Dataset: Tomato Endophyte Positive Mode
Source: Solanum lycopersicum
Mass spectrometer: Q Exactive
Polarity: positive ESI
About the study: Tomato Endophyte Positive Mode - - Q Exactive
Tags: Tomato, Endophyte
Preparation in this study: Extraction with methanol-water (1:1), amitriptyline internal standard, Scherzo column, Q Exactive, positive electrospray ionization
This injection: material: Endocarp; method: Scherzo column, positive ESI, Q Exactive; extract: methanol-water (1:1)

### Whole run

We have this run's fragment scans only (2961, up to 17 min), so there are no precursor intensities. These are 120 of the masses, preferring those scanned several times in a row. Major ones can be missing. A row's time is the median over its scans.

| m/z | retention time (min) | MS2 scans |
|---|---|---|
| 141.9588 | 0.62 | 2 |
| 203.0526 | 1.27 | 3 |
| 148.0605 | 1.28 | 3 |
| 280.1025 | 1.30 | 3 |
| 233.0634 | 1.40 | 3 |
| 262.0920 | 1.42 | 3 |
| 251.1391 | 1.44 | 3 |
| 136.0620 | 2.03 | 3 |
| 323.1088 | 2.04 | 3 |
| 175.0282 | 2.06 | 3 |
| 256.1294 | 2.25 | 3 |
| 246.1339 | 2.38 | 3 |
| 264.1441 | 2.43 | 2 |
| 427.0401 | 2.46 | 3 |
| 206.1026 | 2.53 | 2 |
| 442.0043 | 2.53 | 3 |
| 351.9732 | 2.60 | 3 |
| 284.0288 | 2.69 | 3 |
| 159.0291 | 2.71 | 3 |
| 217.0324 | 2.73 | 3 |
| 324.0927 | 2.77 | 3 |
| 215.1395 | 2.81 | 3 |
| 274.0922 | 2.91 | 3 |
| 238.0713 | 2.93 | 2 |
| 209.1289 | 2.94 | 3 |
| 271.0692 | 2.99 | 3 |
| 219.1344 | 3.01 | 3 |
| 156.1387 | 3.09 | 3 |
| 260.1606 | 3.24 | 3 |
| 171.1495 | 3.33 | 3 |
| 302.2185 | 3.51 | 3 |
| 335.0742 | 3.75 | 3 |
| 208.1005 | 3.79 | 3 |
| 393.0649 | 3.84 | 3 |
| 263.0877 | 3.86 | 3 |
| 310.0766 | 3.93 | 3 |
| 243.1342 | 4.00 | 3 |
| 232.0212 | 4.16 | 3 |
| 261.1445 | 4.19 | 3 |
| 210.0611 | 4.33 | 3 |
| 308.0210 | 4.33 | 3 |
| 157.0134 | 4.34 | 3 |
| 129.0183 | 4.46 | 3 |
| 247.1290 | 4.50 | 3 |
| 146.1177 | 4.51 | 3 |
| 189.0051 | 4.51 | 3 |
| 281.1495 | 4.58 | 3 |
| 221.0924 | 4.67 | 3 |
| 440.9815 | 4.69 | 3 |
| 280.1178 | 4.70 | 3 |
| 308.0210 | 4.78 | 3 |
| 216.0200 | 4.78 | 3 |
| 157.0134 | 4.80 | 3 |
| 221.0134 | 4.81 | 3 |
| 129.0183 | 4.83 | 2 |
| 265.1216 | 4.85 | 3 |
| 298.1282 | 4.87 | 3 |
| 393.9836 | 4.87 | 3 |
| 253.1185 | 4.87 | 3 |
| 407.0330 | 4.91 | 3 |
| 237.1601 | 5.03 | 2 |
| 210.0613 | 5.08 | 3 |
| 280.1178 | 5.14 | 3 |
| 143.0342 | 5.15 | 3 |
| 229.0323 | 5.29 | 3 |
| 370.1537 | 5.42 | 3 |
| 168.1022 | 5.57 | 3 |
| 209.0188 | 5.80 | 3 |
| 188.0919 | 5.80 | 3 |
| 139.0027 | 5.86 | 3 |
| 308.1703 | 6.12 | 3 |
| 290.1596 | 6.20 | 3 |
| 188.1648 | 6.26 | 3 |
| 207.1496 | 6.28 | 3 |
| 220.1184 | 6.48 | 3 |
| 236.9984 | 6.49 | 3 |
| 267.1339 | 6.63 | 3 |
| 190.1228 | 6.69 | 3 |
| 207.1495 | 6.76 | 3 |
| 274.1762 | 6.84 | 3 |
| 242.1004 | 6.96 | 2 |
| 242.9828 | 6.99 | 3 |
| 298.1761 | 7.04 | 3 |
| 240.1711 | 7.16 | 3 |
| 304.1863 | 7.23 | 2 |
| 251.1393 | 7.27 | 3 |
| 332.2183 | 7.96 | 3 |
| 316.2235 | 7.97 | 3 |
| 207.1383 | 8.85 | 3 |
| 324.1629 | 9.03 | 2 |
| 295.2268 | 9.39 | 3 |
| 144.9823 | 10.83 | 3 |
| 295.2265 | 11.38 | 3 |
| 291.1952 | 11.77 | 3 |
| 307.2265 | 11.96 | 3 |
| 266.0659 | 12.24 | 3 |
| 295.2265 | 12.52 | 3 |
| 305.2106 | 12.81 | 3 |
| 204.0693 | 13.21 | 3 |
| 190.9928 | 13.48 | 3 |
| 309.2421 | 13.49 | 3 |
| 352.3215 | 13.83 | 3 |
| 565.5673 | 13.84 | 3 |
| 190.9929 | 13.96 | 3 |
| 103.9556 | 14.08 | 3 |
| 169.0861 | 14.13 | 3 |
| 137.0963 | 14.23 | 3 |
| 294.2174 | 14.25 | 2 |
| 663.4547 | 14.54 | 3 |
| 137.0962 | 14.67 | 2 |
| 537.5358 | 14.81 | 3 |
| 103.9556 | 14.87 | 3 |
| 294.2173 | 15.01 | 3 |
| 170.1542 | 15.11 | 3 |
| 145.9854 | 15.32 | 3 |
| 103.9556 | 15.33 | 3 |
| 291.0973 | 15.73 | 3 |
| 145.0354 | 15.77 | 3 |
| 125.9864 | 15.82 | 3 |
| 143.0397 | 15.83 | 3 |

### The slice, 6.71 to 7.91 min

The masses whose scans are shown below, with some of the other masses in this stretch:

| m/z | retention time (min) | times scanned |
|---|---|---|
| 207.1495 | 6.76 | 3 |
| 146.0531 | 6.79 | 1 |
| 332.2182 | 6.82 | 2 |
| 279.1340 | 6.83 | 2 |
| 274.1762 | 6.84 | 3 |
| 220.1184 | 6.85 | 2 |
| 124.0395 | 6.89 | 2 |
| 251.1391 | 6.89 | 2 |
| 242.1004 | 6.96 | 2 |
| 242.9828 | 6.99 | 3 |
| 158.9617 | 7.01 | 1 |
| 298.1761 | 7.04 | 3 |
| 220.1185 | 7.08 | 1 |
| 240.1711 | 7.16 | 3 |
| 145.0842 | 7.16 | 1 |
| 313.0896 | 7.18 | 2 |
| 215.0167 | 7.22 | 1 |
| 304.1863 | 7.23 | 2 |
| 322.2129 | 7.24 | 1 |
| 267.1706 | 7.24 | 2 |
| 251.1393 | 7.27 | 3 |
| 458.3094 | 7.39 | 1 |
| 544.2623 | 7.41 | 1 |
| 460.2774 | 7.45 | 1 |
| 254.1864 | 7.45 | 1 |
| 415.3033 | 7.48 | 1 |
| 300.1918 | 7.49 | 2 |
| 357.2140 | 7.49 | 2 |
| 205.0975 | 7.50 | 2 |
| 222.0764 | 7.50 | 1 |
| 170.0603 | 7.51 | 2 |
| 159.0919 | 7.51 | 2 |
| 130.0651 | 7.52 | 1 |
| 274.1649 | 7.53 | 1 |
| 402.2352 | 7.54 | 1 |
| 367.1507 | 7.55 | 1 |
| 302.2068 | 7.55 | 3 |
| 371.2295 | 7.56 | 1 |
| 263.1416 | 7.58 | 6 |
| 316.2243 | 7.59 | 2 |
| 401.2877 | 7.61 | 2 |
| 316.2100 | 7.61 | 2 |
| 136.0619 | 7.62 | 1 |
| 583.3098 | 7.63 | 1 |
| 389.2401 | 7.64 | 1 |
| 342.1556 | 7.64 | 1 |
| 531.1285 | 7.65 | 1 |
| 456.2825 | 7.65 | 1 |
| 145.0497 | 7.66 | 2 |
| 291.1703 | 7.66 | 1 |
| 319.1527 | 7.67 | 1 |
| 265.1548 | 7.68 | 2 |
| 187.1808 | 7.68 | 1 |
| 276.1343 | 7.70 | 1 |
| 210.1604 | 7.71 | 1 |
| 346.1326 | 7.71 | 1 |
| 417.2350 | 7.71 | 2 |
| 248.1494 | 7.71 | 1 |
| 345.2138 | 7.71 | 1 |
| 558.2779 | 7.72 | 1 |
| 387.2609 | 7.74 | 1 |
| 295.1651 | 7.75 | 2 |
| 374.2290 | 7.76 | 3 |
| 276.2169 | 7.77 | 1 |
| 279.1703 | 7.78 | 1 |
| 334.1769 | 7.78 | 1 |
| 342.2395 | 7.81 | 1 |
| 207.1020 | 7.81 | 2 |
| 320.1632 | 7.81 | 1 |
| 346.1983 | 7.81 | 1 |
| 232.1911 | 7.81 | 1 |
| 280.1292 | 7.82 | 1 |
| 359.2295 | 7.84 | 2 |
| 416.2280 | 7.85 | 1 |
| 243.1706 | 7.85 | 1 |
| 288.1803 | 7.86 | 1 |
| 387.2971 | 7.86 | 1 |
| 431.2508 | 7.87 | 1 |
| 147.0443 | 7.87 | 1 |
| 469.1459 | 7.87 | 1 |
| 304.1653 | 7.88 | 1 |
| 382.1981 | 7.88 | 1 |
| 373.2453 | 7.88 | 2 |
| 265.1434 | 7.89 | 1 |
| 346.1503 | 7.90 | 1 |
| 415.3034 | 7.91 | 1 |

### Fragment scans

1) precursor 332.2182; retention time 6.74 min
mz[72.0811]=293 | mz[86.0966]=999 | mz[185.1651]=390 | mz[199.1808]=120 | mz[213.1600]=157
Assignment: C15H30N3O5+; most likely C15H29N3O5 as [M+H]+. No structure assigned. (p = 0.99). Class: Polypeptides.
Peaks:
  72.0811 C4H10N+
  86.0966 C5H12N+
  185.1651 C10H21N2O+
  199.1808 C11H23N2O+
  213.1600 C11H21N2O2+
Chance of each structure for C15H29N3O5 [M+H]+:
  Ile-Ile-Ser, CCC(C)C(N)C(=O)NC(C(=O)NC(CO)C(=O)O)C(C)CC 9%
  Ile-Leu-Ser, CCC(C)C(N)C(=O)NC(CC(C)C)C(=O)NC(CO)C(=O)O 8%
  Leu-Ile-Ser, CCC(C)C(NC(=O)C(N)CC(C)C)C(=O)NC(CO)C(=O)O 7%
  Leu-Leu-Ser, CC(C)CC(N)C(=O)NC(CC(C)C)C(=O)NC(CO)C(=O)O 5%
  other 71%

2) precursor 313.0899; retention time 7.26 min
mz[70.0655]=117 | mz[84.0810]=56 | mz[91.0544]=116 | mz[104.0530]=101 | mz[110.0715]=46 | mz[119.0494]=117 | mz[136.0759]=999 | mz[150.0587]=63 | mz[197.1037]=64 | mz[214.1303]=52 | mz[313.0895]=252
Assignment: By mass alone: 136.0759 C8H10NO+, 91.0544 C7H7+, 84.0810 C5H10N+, 70.0655 C4H8N+. Commonly read as 136.0759 (tyrosine immonium), though other structures fit. Formula: undetermined. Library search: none.

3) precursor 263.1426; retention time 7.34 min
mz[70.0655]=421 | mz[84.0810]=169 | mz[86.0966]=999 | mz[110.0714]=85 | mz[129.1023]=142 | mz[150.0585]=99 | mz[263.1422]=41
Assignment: C11H23N2O3S+; most likely C11H22N2O3S as [M+H]+. No structure assigned. (p = 0.91). Class: Carboxylic acids and derivatives.
Peaks:
  70.0655 C4H8N+
  84.0810 C5H10N+
  86.0966 C5H12N+
  129.1023 C6H13N2O+
  150.0585 C5H12NO2S+
  263.1422 C11H23N2O3S+ (precursor)
Chance of each structure for C11H22N2O3S [M+H]+:
  Leu-met, CSCCC(NC(=O)C(N)CC(C)C)C(=O)O 17%
  H-Ile-Met-OH, CCC(C)C(N)C(=O)NC(CCSC)C(=O)O 7%
  other 76%

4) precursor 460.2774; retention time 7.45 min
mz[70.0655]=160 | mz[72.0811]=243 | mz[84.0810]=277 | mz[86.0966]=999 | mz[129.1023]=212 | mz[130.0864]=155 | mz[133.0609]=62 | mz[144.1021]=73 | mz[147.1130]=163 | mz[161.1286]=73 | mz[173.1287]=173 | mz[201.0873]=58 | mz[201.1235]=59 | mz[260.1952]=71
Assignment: C20H38N5O7+; most likely C20H37N5O7 as [M+H]+. No structure assigned. This scan alone may not settle the call. (p = 0.80).
Peaks:
  70.0655 C4H8N+
  72.0811 C4H10N+
  84.0810 C5H10N+
  86.0966 C5H12N+
  129.1023 C6H13N2O+
  130.0864 C6H12NO2+
  133.0609 C4H9N2O3+
  144.1021 C7H14NO2+
  147.1130 C6H15N2O2+
  161.1286 C7H17N2O2+
  173.1287 C8H17N2O2+
  201.0873 C8H13N2O4+
  201.1235 C9H17N2O3+

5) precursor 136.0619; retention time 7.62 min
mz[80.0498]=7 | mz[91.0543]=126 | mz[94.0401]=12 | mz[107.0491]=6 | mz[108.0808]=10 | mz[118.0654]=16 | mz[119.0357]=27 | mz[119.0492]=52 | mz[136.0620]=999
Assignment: The ion is C5H6N5+.

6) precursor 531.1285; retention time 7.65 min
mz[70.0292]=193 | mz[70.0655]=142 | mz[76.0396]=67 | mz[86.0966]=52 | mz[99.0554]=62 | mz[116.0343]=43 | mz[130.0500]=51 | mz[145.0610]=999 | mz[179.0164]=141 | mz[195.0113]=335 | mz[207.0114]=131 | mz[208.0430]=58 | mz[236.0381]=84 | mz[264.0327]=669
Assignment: By mass alone: 145.0610 C5H9N2O3+, 130.0500 C5H8NO3+, 99.0554 C4H7N2O+, 86.0966 C5H12N+, 76.0396 C2H6NO2+, 70.0655 C4H8N+, 70.0292 C3H4NO+. Tentative formulas, best first: C21H27N2O12S+ 0.13. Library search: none.

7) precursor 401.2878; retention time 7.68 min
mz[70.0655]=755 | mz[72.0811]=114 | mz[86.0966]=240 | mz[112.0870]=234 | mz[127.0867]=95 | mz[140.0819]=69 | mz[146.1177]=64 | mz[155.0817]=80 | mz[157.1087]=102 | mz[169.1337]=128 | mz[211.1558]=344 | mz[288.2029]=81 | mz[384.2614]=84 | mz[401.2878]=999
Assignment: C18H37N6O4+; most likely C18H36N6O4 as [M+H]+. No structure assigned. (p = 0.99). Class: Polypeptides.
Peaks:
  70.0655 C4H8N+
  72.0811 C4H10N+
  86.0966 C5H12N+
  112.0870 C5H10N3+
  127.0867 C6H11N2O+
  140.0819 C6H10N3O+
  146.1177 C7H16NO2+
  155.0817 C7H11N2O2+
  157.1087 C6H13N4O+
  169.1337 C9H17N2O+
  211.1558 C10H19N4O+
  288.2029 C12H26N5O3+
  384.2614 C18H34N5O4+ (loss of NH3)
  401.2878 C18H37N6O4+ (precursor)

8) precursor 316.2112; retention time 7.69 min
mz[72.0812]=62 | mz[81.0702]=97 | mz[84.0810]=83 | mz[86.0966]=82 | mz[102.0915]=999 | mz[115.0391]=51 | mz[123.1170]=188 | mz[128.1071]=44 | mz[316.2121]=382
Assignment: C16H30NO5+; most likely C16H29NO5 as [M+H]+. No structure assigned. (p = 0.97). Class: Fatty Acyls.
Peaks:
  72.0812 C4H10N+
  81.0702 C6H9+
  84.0810 C5H10N+
  86.0966 C5H12N+
  102.0915 C5H12NO+
  115.0391 C5H7O3+
  123.1170 C9H15+
  128.1071 C7H14NO+
  316.2121 C16H30NO5+ (precursor)
Chance of each structure for C16H29NO5 [M+H]+:
  COC(=O)CCC(=O)OCCN1C(C)(C)CC(O)CC1(C)C 10%
  CC1(C)CC(OC(=O)CCCC(=O)O)CC(C)(C)N1CCO (in silico) 4%
  COC(=O)CCC(=O)OC1CC(C)(C)N(CCO)C(C)(C)C1 (in silico) 4%
  other 82%

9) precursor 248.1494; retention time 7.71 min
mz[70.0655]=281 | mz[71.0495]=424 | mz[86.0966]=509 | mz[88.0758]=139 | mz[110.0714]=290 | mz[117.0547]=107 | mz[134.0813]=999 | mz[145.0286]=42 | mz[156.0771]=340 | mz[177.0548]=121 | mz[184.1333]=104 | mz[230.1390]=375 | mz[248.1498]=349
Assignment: C11H22NO5+; most likely C11H21NO5 as [M+H]+. No structure assigned. (p = 0.99).
Peaks:
  70.0655 C4H8N+
  71.0495 C4H7O+
  86.0966 C5H12N+
  88.0758 C4H10NO+
  117.0547 C5H9O3+
  134.0813 C5H12NO3+
  184.1333 C10H18NO2+ (loss of CH2O2 + H2O)
  230.1390 C11H20NO4+ (loss of H2O)
  248.1498 C11H22NO5+ (precursor)

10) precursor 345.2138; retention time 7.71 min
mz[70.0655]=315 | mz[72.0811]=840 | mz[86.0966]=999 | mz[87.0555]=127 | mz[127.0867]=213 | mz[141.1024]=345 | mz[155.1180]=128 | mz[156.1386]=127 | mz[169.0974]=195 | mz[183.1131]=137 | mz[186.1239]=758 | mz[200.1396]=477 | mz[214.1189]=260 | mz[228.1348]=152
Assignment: C15H29N4O5+; most likely C15H28N4O5 as [M+H]+. No structure assigned. (p = 0.98).
Peaks:
  70.0655 C4H8N+
  72.0811 C4H10N+
  86.0966 C5H12N+
  87.0555 C3H7N2O+
  127.0867 C6H11N2O+
  141.1024 C7H13N2O+
  155.1180 C8H15N2O+
  156.1386 C9H18NO+
  169.0974 C8H13N2O2+
  183.1131 C9H15N2O2+
  186.1239 C8H16N3O2+
  200.1396 C9H18N3O2+
  214.1189 C9H16N3O3+
  228.1348 C10H18N3O3+
Chance of each structure for C15H28N4O5 [M+H]+:
  Asn-Val-Ile, CCC(C)C(NC(=O)C(NC(=O)C(N)CC(N)=O)C(C)C)C(=O)O 11%
  Asn-Val-Leu, CC(C)CC(NC(=O)C(NC(=O)C(N)CC(N)=O)C(C)C)C(=O)O 5%
  other 84%

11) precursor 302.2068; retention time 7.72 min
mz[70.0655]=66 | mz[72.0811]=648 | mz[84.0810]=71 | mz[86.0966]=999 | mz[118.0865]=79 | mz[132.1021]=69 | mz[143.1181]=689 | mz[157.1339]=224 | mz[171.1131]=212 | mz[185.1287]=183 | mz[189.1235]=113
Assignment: C14H28N3O4+; most likely C14H27N3O4 as [M+H]+. No structure assigned. (p = 0.97).
Peaks:
  70.0655 C4H8N+
  72.0811 C4H10N+
  84.0810 C5H10N+
  86.0966 C5H12N+
  118.0865 C5H12NO2+
  132.1021 C6H14NO2+
  143.1181 C7H15N2O+
  157.1339 C8H17N2O+
  171.1131 C8H15N2O2+
  185.1287 C9H17N2O2+
  189.1235 C8H17N2O3+
Chance of each structure for C14H27N3O4 [M+H]+:
  Ala-Val-Ile, CCC(C)C(NC(=O)C(NC(=O)C(C)N)C(C)C)C(=O)O 17%
  Ala-Val-Leu, CC(C)CC(NC(=O)C(NC(=O)C(C)N)C(C)C)C(=O)O 12%
  other 71%

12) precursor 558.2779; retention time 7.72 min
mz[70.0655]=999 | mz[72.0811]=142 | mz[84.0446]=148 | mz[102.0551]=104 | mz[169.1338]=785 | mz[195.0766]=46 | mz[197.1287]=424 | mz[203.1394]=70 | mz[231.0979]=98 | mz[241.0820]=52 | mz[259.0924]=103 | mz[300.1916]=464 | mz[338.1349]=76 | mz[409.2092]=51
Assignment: C24H40N5O10+; most likely C24H39N5O10 as [M+H]+. No structure assigned. (p = 0.96). Class: Polypeptides.
Peaks:
  70.0655 C4H8N+
  72.0811 C4H10N+
  84.0446 C4H6NO+
  102.0551 C4H8NO2+
  169.1338 C9H17N2O+
  195.0766 C9H11N2O3+
  197.1287 C10H17N2O2+
  203.1394 C9H19N2O3+
  231.0979 C9H15N2O5+
  241.0820 C10H13N2O5+
  259.0924 C10H15N2O6+
  300.1916 C14H26N3O4+
  338.1349 C15H20N3O6+

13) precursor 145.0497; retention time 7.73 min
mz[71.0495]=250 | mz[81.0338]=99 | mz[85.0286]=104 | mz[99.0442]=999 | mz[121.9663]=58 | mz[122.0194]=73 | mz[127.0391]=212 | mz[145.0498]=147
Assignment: The ion is C6H9O4+. (p = 1.00).
Peaks:
  71.0495 C4H7O+ (loss of C2H2O3)
  81.0338 C5H5O+ (loss of CH2O2 + H2O)
  85.0286 C4H5O2+ (loss of C2H4O2)
  99.0442 C5H7O2+ (loss of CH2O2)
  127.0391 C6H7O3+ (loss of H2O)
  145.0498 C6H9O4+ (precursor)

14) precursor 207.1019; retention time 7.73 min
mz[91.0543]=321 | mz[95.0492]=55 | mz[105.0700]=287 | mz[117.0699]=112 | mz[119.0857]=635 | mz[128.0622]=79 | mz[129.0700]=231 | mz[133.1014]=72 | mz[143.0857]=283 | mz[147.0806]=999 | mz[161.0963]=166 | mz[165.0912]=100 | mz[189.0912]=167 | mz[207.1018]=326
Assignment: The ion is C12H15O3+. (p = 1.00).
Peaks:
  91.0543 C7H7+
  95.0492 C6H7O+
  105.0700 C8H9+
  117.0699 C9H9+ (loss of C3H6O3)
  119.0857 C9H11+ (loss of C3H4O3)
  129.0700 C10H9+ (loss of C2H6O3)
  133.1014 C10H13+ (loss of C2H2O3)
  143.0857 C11H11+ (loss of CH2O2 + H2O)
  147.0806 C10H11O+ (loss of C2H4O2)
  161.0963 C11H13O+ (loss of CH2O2)
  165.0912 C10H13O2+ (loss of C2H2O)
  189.0912 C12H13O2+ (loss of H2O)
  207.1018 C12H15O3+ (precursor)

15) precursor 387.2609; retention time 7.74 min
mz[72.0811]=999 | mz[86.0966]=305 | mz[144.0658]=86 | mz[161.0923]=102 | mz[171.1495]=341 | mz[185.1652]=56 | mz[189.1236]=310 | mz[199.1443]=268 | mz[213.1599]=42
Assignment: C18H35N4O5+; most likely C18H34N4O5 as [M+H]+. No structure assigned. (p = 0.99). Class: Polypeptides.
Peaks:
  72.0811 C4H10N+
  86.0966 C5H12N+
  144.0658 C6H10NO3+
  161.0923 C6H13N2O3+
  171.1495 C9H19N2O+
  185.1652 C10H21N2O+
  189.1236 C8H17N2O3+
  199.1443 C10H19N2O2+
  213.1599 C11H21N2O2+

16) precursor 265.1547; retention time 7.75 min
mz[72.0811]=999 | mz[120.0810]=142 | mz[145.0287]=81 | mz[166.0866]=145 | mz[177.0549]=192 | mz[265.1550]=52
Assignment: Best structure, with high confidence: Feruloylputrescine, COc1cc(C=CC(=O)NCCCCN)ccc1O (C14H20N2O3, [M+H]+). (p = 0.92). Class: Cinnamic acids and derivatives.
Peaks:
  72.0811 C4H10N+ (*CCCCN)
  120.0810 C8H10N+
  145.0287 C9H5O2+
  166.0866 C9H12NO2+ (loss of C5H9NO)
  177.0549 C10H9O3+ feruloyl acylium
  265.1550 C14H21N2O3+ (precursor)
Chance of each structure for C14H20N2O3 [M+H]+:
  Feruloylputrescine, COc1cc(C=CC(=O)NCCCCN)ccc1O 92%
  other 8%

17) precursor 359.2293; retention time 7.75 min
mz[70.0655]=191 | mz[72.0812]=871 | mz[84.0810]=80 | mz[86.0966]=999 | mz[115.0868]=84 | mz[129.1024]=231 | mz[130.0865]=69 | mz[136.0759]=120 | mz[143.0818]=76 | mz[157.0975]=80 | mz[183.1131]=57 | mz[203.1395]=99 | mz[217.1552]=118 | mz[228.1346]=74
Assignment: C16H31N4O5+; most likely C16H30N4O5 as [M+H]+. No structure assigned. (p = 0.94).
Peaks:
  70.0655 C4H8N+
  72.0812 C4H10N+
  84.0810 C5H10N+
  86.0966 C5H12N+
  115.0868 C5H11N2O+
  129.1024 C6H13N2O+
  130.0865 C6H12NO2+
  136.0759 C8H10NO+
  143.0818 C6H11N2O2+
  157.0975 C7H13N2O2+
  183.1131 C9H15N2O2+
  203.1395 C9H19N2O3+
  217.1552 C10H21N2O3+
  228.1346 C10H18N3O3+

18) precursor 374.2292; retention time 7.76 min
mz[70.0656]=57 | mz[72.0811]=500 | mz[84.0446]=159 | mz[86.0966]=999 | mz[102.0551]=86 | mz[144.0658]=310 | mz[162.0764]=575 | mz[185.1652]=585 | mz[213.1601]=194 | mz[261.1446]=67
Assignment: C17H32N3O6+; most likely C17H31N3O6 as [M+H]+. No structure assigned. (p = 0.98).
Peaks:
  70.0656 C4H8N+
  72.0811 C4H10N+
  84.0446 C4H6NO+
  86.0966 C5H12N+
  102.0551 C4H8NO2+
  144.0658 C6H10NO3+
  162.0764 C6H12NO4+
  185.1652 C10H21N2O+
  213.1601 C11H21N2O2+
  261.1446 C11H21N2O5+

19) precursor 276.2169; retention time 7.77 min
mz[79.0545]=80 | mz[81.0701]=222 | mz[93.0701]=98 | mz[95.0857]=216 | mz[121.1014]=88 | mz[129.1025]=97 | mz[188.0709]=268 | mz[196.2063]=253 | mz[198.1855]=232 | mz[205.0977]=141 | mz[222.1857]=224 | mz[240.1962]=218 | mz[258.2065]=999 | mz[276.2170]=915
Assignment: C14H30NO4+; most likely C14H29NO4 as [M+H]+. No structure assigned. (p = 0.98).
Peaks:
  79.0545 C6H7+
  81.0701 C6H9+
  93.0701 C7H9+
  95.0857 C7H11+
  121.1014 C9H13+
  196.2063 C13H26N+ (loss of CH4O4)
  198.1855 C12H24NO+ (loss of C2H6O3)
  222.1857 C14H24NO+ (loss of 3 H2O)
  240.1962 C14H26NO2+ (loss of 2 H2O)
  258.2065 C14H28NO3+ (loss of H2O)
  276.2170 C14H30NO4+ (precursor)

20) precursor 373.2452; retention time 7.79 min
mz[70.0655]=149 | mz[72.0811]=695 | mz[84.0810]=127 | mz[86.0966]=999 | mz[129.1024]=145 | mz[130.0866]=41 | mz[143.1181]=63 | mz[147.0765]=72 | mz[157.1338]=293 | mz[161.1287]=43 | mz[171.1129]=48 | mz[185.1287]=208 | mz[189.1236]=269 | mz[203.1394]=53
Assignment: C17H33N4O5+; most likely C17H32N4O5 as [M+H]+. No structure assigned. (p = 0.95). Class: Polypeptides.
Peaks:
  70.0655 C4H8N+
  72.0811 C4H10N+
  84.0810 C5H10N+
  86.0966 C5H12N+
  129.1024 C6H13N2O+
  130.0866 C6H12NO2+
  143.1181 C7H15N2O+
  147.0765 C5H11N2O3+
  157.1338 C8H17N2O+
  161.1287 C7H17N2O2+
  171.1129 C8H15N2O2+
  185.1287 C9H17N2O2+
  189.1236 C8H17N2O3+
  203.1394 C9H19N2O3+
Chance of each structure for C17H32N4O5 [M+H]+:
  CCC(C)C(NC(=O)C(C)NC(=O)C(N)C(C)C)C(=O)NC(C)C(=O)O 10%
  CCC(C)C(NC(=O)C(NC(=O)C(C)N)C(C)C)C(=O)NC(C)C(=O)O 6%
  CCC(C)C(NC(=O)CN)C(=O)NC(CC(C)C)C(=O)NC(C)C(=O)O 5%
  other 79%

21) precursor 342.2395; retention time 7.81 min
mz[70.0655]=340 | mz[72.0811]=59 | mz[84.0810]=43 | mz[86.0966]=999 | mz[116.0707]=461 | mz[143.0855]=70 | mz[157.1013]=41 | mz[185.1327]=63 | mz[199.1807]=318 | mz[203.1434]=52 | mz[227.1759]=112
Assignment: Tentatively Ile-Ile-Pro, CCC(C)C(N)C(=O)NC(C(=O)N1CCCC1C(=O)O)C(C)CC or a related isomer (C17H31N3O4, [M+H]+). (p = 0.52). Class: Carboxylic acids and derivatives.
Peaks:
  70.0655 C4H8N+
  72.0811 C4H10N+
  84.0810 C5H10N+
  86.0966 C5H12N+
  116.0707 C5H10NO2+
  143.0855 C11H11+
  157.1013 C12H13+
  185.1327 C14H17+
  199.1807 C11H23N2O+
  203.1434 C14H19O+
  227.1759 C12H23N2O2+
Chance of each structure for C17H31N3O4 [M+H]+:
  Ile-Ile-Pro, CCC(C)C(N)C(=O)NC(C(=O)N1CCCC1C(=O)O)C(C)CC 25%
  Ile-Leu-Pro, CCC(C)C(N)C(=O)NC(CC(C)C)C(=O)N1CCCC1C(=O)O 8%
  Leu-Ile-Pro, CCC(C)C(NC(=O)C(N)CC(C)C)C(=O)N1CCCC1C(=O)O 5%
  Leu-Leu-Pro, CC(C)CC(N)C(=O)NC(CC(C)C)C(=O)N1CCCC1C(=O)O 5%
  other 57%

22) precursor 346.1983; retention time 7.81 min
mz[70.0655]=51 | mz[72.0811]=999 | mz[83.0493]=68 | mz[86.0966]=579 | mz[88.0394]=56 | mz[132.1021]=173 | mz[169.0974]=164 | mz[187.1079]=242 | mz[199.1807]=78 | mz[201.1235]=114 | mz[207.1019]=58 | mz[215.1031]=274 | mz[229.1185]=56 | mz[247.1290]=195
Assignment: C15H28N3O6+; most likely C15H27N3O6 as [M+H]+. No structure assigned. (p = 0.98). Class: Polypeptides.
Peaks:
  70.0655 C4H8N+
  72.0811 C4H10N+
  83.0493 C5H7O+
  86.0966 C5H12N+
  88.0394 C3H6NO2+
  132.1021 C6H14NO2+
  169.0974 C8H13N2O2+
  187.1079 C8H15N2O3+
  199.1807 C11H23N2O+
  201.1235 C9H17N2O3+
  207.1019 C12H15O3+
  215.1031 C9H15N2O4+
  229.1185 C10H17N2O4+
  247.1290 C10H19N2O5+ (loss of C5H9NO)
Chance of each structure for C15H27N3O6 [M+H]+:
  Val-Asp-Ile, CCC(C)C(NC(=O)C(CC(=O)O)NC(=O)C(N)C(C)C)C(=O)O 9%
  Val-Asp-Leu, CC(C)CC(NC(=O)C(CC(=O)O)NC(=O)C(N)C(C)C)C(=O)O 7%
  other 84%

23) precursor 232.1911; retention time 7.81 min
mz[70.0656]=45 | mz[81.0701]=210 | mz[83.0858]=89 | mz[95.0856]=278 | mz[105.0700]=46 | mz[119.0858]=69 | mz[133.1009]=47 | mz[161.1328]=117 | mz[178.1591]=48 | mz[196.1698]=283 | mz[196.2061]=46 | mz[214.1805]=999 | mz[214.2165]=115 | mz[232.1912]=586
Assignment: C12H26NO3+; most likely C12H25NO3 as [M+H]+. No structure assigned. (p = 0.79).
Peaks:
  70.0656 C4H8N+
  81.0701 C6H9+
  83.0858 C6H11+
  95.0856 C7H11+
  105.0700 C8H9+
  119.0858 C9H11+
  133.1009 C10H13+
  161.1328 C12H17+
  178.1591 C12H20N+ (loss of 3 H2O)
  196.1698 C12H22NO+ (loss of 2 H2O)
  214.1805 C12H24NO2+ (loss of H2O)
  232.1912 C12H26NO3+ (precursor)

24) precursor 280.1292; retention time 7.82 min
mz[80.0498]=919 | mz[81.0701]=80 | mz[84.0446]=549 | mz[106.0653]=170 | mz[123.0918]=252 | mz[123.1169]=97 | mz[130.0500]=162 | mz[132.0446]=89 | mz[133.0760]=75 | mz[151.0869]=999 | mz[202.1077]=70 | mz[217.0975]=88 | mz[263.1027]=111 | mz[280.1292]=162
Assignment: C13H18N3O4+; most likely C13H17N3O4 as [M+H]+. No structure assigned. (p = 0.79). Class: Carboxylic acids and derivatives.
Peaks:
  80.0498 C5H6N+
  81.0701 C6H9+
  84.0446 C4H6NO+
  106.0653 C7H8N+
  123.0918 C7H11N2+
  123.1169 C9H15+
  130.0500 C5H8NO3+
  132.0446 C8H6NO+
  133.0760 C8H9N2+
  151.0869 C8H11N2O+
  202.1077 C9H16NO4+ (loss of C4H2N2)
  217.0975 C12H13N2O2+ (loss of CH5NO2)
  263.1027 C13H15N2O4+ (loss of NH3)
  280.1292 C13H18N3O4+ (precursor)

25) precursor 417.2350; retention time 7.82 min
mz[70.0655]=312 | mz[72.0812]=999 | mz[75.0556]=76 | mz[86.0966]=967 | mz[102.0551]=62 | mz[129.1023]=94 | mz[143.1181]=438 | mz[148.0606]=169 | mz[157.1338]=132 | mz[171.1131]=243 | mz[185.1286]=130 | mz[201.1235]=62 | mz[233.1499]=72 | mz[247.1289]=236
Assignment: C18H33N4O7+; most likely C18H32N4O7 as [M+H]+. No structure assigned. (p = 0.96). Class: Polypeptides.
Peaks:
  70.0655 C4H8N+
  72.0812 C4H10N+
  75.0556 C2H7N2O+
  86.0966 C5H12N+
  102.0551 C4H8NO2+
  129.1023 C6H13N2O+
  143.1181 C7H15N2O+
  148.0606 C5H10NO4+
  157.1338 C8H17N2O+
  171.1131 C8H15N2O2+
  185.1286 C9H17N2O2+
  201.1235 C9H17N2O3+
  233.1499 C10H21N2O4+
  247.1289 C10H19N2O5+
Chance of each structure for C18H32N4O7 [M+H]+:
  CC(C)CC(NC(=O)CN)C(=O)NC(C(=O)NC(CCC(=O)O)C(=O)O)C(C)C (in silico) 10%
  CCC(C)C(NC(=O)CN)C(=O)NC(C(=O)NC(CCC(=O)O)C(=O)O)C(C)C (in silico) 3%
  other 87%

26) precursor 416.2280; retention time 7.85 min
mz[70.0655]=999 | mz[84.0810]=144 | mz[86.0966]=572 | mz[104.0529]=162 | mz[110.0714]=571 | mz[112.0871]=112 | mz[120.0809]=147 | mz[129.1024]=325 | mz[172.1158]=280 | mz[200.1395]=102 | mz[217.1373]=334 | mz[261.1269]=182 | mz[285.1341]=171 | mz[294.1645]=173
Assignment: The ion is C20H34NO8+. This scan alone may not settle the call.

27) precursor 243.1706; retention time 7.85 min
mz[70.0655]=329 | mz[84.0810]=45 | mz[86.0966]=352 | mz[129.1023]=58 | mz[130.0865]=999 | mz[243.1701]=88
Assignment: C12H23N2O3+; most likely C12H22N2O3 as [M+H]+. No structure assigned. (p = 0.98). Class: Carboxylic acids and derivatives.
Peaks:
  70.0655 C4H8N+
  84.0810 C5H10N+
  86.0966 C5H12N+
  129.1023 C6H13N2O+
  130.0865 C6H12NO2+
  243.1701 C12H23N2O3+ (precursor)

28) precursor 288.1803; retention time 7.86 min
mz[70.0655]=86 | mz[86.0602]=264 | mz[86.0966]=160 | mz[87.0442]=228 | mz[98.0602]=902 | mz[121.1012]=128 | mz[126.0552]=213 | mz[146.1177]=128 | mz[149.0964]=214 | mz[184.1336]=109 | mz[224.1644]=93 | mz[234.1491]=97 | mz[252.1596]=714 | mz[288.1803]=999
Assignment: C14H26NO5+; most likely C14H25NO5 as [M+H]+. No structure assigned. (p = 0.88).
Peaks:
  70.0655 C4H8N+
  86.0602 C4H8NO+
  86.0966 C5H12N+
  87.0442 C4H7O2+
  98.0602 C5H8NO+
  121.1012 C9H13+
  126.0552 C6H8NO2+
  146.1177 C7H16NO2+
  149.0964 C10H13O+
  184.1336 C10H18NO2+
  224.1644 C13H22NO2+ (loss of CH2O2 + H2O)
  234.1491 C14H20NO2+ (loss of 3 H2O)
  252.1596 C14H22NO3+ (loss of 2 H2O)
  288.1803 C14H26NO5+ (precursor)

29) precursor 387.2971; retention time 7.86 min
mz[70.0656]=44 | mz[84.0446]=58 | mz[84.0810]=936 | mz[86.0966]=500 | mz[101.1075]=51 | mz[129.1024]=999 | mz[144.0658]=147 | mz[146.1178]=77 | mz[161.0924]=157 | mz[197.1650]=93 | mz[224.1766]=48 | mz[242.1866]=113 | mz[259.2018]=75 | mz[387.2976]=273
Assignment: C19H39N4O4+; most likely C19H38N4O4 as [M+H]+. No structure assigned. (p = 0.99). Class: Polypeptides.
Peaks:
  70.0656 C4H8N+
  84.0446 C4H6NO+
  84.0810 C5H10N+
  86.0966 C5H12N+
  101.1075 C5H13N2+
  129.1024 C6H13N2O+
  144.0658 C6H10NO3+
  146.1178 C7H16NO2+
  161.0924 C6H13N2O3+
  197.1650 C11H21N2O+
  224.1766 C12H22N3O+
  242.1866 C12H24N3O2+
  259.2018 C13H27N2O3+
  387.2976 C19H39N4O4+ (precursor)

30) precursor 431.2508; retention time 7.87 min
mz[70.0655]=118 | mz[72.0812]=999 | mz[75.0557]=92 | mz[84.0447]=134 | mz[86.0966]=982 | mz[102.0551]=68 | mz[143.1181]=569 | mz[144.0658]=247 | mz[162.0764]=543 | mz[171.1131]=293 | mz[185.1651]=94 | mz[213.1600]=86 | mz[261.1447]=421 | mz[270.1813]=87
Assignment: C19H35N4O7+; most likely C19H34N4O7 as [M+H]+. No structure assigned. (p = 0.99).
Peaks:
  70.0655 C4H8N+
  72.0812 C4H10N+
  75.0557 C2H7N2O+
  84.0447 C4H6NO+
  86.0966 C5H12N+
  102.0551 C4H8NO2+
  143.1181 C7H15N2O+
  144.0658 C6H10NO3+
  162.0764 C6H12NO4+
  171.1131 C8H15N2O2+
  185.1651 C10H21N2O+
  213.1600 C11H21N2O2+
  261.1447 C11H21N2O5+
  270.1813 C13H24N3O3+

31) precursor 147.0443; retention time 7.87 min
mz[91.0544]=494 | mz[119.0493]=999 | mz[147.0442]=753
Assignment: The ion is C9H7O2+. (p = 1.00).
Peaks:
  91.0544 C7H7+ (loss of C2O2)
  119.0493 C8H7O+ (loss of CO)
  147.0442 C9H7O2+ (precursor)

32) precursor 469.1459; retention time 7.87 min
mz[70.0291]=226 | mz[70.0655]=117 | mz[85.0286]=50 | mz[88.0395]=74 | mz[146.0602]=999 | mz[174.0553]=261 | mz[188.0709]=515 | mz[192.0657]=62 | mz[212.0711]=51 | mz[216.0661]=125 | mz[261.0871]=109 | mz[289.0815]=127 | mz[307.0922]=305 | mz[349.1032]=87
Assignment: C20H25N2O11+; most likely C20H24N2O11 as [M+H]+. No structure assigned. (p = 1.00).
Peaks:
  70.0291 C3H4NO+
  70.0655 C4H8N+
  85.0286 C4H5O2+
  88.0395 C3H6NO2+
  146.0602 C9H8NO+
  174.0553 C10H8NO2+
  188.0709 C11H10NO2+
  192.0657 C10H10NO3+
  212.0711 C13H10NO2+
  216.0661 C12H10NO3+
  261.0871 C13H13N2O4+
  289.0815 C14H13N2O5+
  307.0922 C14H15N2O6+
  349.1032 C16H17N2O7+
Chance of each structure for C20H24N2O11 [M+H]+:
  O=C(O)CC(NC(=O)CC1C(=O)N(C2OC(CO)C(O)C(O)C2O)c2ccccc21)C(=O)O 19%
  other 81%

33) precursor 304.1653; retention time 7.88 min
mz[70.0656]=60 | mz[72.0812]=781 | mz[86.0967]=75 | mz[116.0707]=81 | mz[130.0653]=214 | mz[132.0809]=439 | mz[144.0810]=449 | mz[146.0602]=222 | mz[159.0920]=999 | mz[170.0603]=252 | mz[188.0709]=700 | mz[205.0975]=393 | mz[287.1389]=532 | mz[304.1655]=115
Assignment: Tentative: Val-trp (C16H21N3O3, [M+H]+), CC(C)C(N)C(=O)NC(Cc1c[nH]c2ccccc12)C(=O)O, or a close isomer. (Carboxylic acids and derivatives).
Peaks:
  70.0656 C4H8N+
  72.0812 C4H10N+
  86.0967 C5H12N+
  116.0707 C5H10NO2+
  130.0653 C9H8N+
  132.0809 C9H10N+
  144.0810 C10H10N+
  146.0602 C9H8NO+
  159.0920 C10H11N2+
  170.0603 C11H8NO+
  188.0709 C11H10NO2+
  205.0975 C11H13N2O2+ (loss of C5H9NO)
  287.1389 C16H19N2O3+ (loss of NH3)
  304.1655 C16H22N3O3+ (precursor)

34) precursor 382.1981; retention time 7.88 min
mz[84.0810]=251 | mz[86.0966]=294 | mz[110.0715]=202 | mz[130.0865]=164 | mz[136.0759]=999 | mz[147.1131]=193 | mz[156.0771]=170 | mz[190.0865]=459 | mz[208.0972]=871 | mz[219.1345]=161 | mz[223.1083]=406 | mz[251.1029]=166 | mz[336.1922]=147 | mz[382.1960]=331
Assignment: C18H28N3O6+; most likely C18H27N3O6 as [M+H]+. No structure assigned. (p = 0.96). Class: Carboxylic acids and derivatives.
Peaks:
  84.0810 C5H10N+
  86.0966 C5H12N+
  110.0715 C5H8N3+
  130.0865 C6H12NO2+
  136.0759 C8H10NO+
  147.1131 C6H15N2O2+
  156.0771 C6H10N3O2+
  190.0865 C11H12NO2+
  208.0972 C11H14NO3+
  219.1345 C9H19N2O4+
  223.1083 C11H15N2O3+
  251.1029 C12H15N2O4+
  336.1922 C17H26N3O4+ (loss of CH2O2)
  382.1960 C18H28N3O6+ (precursor)

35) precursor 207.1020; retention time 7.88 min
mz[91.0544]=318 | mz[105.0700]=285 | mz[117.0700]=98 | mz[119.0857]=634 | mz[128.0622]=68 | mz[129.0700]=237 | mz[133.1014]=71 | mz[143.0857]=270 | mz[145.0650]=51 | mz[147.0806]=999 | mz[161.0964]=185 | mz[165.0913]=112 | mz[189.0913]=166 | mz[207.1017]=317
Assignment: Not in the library, but it fragments like Terrecyclic Acid (C=C1C(=O)CC2C3CCC(C(=O)O)C12CC3(C)C) offset by -42.0470 = -C3H6. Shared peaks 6, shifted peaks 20. That gives C12H14O3 ([M+H]+). The link is tentative.
Peaks:
  91.0544 C7H7+
  105.0700 C8H9+
  117.0700 C9H9+ (loss of C3H6O3)
  119.0857 C9H11+ (loss of C3H4O3)
  129.0700 C10H9+ (loss of C2H6O3)
  133.1014 C10H13+ (loss of C2H2O3)
  143.0857 C11H11+ (loss of CH2O2 + H2O)
  147.0806 C10H11O+ (loss of C2H4O2)
  161.0964 C11H13O+ (loss of CH2O2)
  165.0913 C10H13O2+ (loss of C2H2O)
  189.0913 C12H13O2+ (loss of H2O)
  207.1017 C12H15O3+ (precursor)

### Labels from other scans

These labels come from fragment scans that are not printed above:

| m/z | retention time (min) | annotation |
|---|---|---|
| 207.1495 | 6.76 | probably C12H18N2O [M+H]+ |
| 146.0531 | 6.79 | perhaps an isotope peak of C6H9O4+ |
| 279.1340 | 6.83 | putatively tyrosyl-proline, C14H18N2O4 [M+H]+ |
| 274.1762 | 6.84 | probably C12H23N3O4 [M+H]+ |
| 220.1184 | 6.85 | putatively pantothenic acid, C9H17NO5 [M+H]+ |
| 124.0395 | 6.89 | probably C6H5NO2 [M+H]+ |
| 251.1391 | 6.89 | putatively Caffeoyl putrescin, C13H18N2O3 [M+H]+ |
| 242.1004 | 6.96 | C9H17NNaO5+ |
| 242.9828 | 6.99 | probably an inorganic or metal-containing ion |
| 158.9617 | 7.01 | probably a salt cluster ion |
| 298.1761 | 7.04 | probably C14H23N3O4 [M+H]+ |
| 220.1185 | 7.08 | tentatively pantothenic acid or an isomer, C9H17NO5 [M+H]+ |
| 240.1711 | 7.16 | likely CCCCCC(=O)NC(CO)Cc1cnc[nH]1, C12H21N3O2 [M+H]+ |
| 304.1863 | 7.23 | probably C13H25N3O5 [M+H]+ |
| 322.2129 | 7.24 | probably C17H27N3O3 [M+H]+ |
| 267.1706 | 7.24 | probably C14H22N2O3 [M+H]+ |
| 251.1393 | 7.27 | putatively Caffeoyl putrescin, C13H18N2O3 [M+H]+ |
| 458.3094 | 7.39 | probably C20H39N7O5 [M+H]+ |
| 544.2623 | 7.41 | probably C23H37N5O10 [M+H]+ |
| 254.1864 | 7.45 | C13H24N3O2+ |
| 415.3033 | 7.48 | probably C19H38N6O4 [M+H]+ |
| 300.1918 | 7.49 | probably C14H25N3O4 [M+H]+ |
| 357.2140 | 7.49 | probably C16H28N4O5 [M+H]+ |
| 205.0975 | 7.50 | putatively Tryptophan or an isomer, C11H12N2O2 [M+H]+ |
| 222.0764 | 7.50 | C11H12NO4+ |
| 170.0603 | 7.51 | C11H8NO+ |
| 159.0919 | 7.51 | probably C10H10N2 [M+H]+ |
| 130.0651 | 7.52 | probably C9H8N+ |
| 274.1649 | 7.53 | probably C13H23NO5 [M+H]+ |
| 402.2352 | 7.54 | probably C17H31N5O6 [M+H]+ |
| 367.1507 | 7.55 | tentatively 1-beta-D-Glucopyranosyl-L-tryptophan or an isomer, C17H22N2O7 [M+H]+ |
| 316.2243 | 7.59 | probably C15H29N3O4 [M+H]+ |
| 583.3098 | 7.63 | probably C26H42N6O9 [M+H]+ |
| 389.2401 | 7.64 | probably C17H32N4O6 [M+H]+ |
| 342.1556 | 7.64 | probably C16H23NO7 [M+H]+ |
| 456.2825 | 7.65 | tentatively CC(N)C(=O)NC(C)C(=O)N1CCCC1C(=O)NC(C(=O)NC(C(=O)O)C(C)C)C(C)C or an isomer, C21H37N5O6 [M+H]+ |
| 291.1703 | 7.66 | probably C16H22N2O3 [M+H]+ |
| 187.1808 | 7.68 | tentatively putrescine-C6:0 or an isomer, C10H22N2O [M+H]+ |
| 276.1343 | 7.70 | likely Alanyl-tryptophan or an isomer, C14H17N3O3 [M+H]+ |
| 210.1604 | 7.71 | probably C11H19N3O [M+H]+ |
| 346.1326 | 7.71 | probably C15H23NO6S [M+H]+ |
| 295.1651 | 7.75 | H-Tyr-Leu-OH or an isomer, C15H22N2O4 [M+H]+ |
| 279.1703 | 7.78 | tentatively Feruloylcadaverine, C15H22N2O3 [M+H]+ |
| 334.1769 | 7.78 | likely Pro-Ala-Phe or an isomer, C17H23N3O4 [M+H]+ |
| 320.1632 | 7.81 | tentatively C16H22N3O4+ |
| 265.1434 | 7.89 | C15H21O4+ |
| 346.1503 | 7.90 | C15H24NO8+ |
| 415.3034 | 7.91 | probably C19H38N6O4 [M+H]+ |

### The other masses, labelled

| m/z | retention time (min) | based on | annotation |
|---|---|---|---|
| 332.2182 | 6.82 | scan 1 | probably C15H29N3O5 [M+H]+ |
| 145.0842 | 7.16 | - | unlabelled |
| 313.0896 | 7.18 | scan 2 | unlabelled |
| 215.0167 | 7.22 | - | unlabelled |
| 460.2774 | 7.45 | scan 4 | probably C20H37N5O7 [M+H]+ |
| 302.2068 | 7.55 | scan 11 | probably C14H27N3O4 [M+H]+ |
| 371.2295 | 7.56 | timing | probably [M+H-H2O]+ of the molecule that gives 389.2401 (C17H32N4O6) |
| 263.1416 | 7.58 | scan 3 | probably C11H22N2O3S [M+H]+ |
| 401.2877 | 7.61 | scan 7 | probably C18H36N6O4 [M+H]+ |
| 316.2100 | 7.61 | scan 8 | probably C16H29NO5 [M+H]+ |
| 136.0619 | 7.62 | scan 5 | probably C5H6N5+ |
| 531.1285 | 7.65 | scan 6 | unlabelled |
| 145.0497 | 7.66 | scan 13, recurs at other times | C6H9O4+ (perhaps background, or a peak's tail) |
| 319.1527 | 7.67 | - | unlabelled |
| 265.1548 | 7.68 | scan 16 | Feruloylputrescine, C14H20N2O3 [M+H]+ |
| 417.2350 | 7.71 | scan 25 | probably C18H32N4O7 [M+H]+ |
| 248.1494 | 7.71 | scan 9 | probably C11H21NO5 [M+H]+ |
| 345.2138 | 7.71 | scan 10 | probably C15H28N4O5 [M+H]+ |
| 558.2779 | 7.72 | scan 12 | probably C24H39N5O10 [M+H]+ |
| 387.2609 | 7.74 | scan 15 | probably C18H34N4O5 [M+H]+ |
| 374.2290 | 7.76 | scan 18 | probably C17H31N3O6 [M+H]+ |
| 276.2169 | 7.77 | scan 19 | probably C14H29NO4 [M+H]+ |
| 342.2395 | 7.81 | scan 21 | tentatively Ile-Ile-Pro or an isomer, C17H31N3O4 [M+H]+ |
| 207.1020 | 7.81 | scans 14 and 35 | probably C12H14O3 [M+H]+ |
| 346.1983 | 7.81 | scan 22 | probably C15H27N3O6 [M+H]+ |
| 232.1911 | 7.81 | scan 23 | probably C12H25NO3 [M+H]+ |
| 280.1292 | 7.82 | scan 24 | probably C13H17N3O4 [M+H]+ |
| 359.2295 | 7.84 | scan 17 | probably C16H30N4O5 [M+H]+ |
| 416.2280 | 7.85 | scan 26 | probably C20H34NO8+ |
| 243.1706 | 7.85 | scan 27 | probably C12H22N2O3 [M+H]+ |
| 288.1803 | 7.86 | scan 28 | probably C14H25NO5 [M+H]+ |
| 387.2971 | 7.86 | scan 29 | probably C19H38N4O4 [M+H]+ |
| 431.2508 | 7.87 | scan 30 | probably C19H34N4O7 [M+H]+ |
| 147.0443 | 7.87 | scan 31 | C9H7O2+ |
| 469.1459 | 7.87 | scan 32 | probably C20H24N2O11 [M+H]+ |
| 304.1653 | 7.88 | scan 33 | tentatively Val-trp or an isomer, C16H21N3O3 [M+H]+ |
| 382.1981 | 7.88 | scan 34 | probably C18H27N3O6 [M+H]+ |
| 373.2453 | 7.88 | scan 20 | probably C17H32N4O5 [M+H]+ |

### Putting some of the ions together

- At 7.64 min, 2 masses probably come from one molecule, C17H32N4O6: 389.2401 [M+H]+ and 371.2295 [M+H-H2O]+.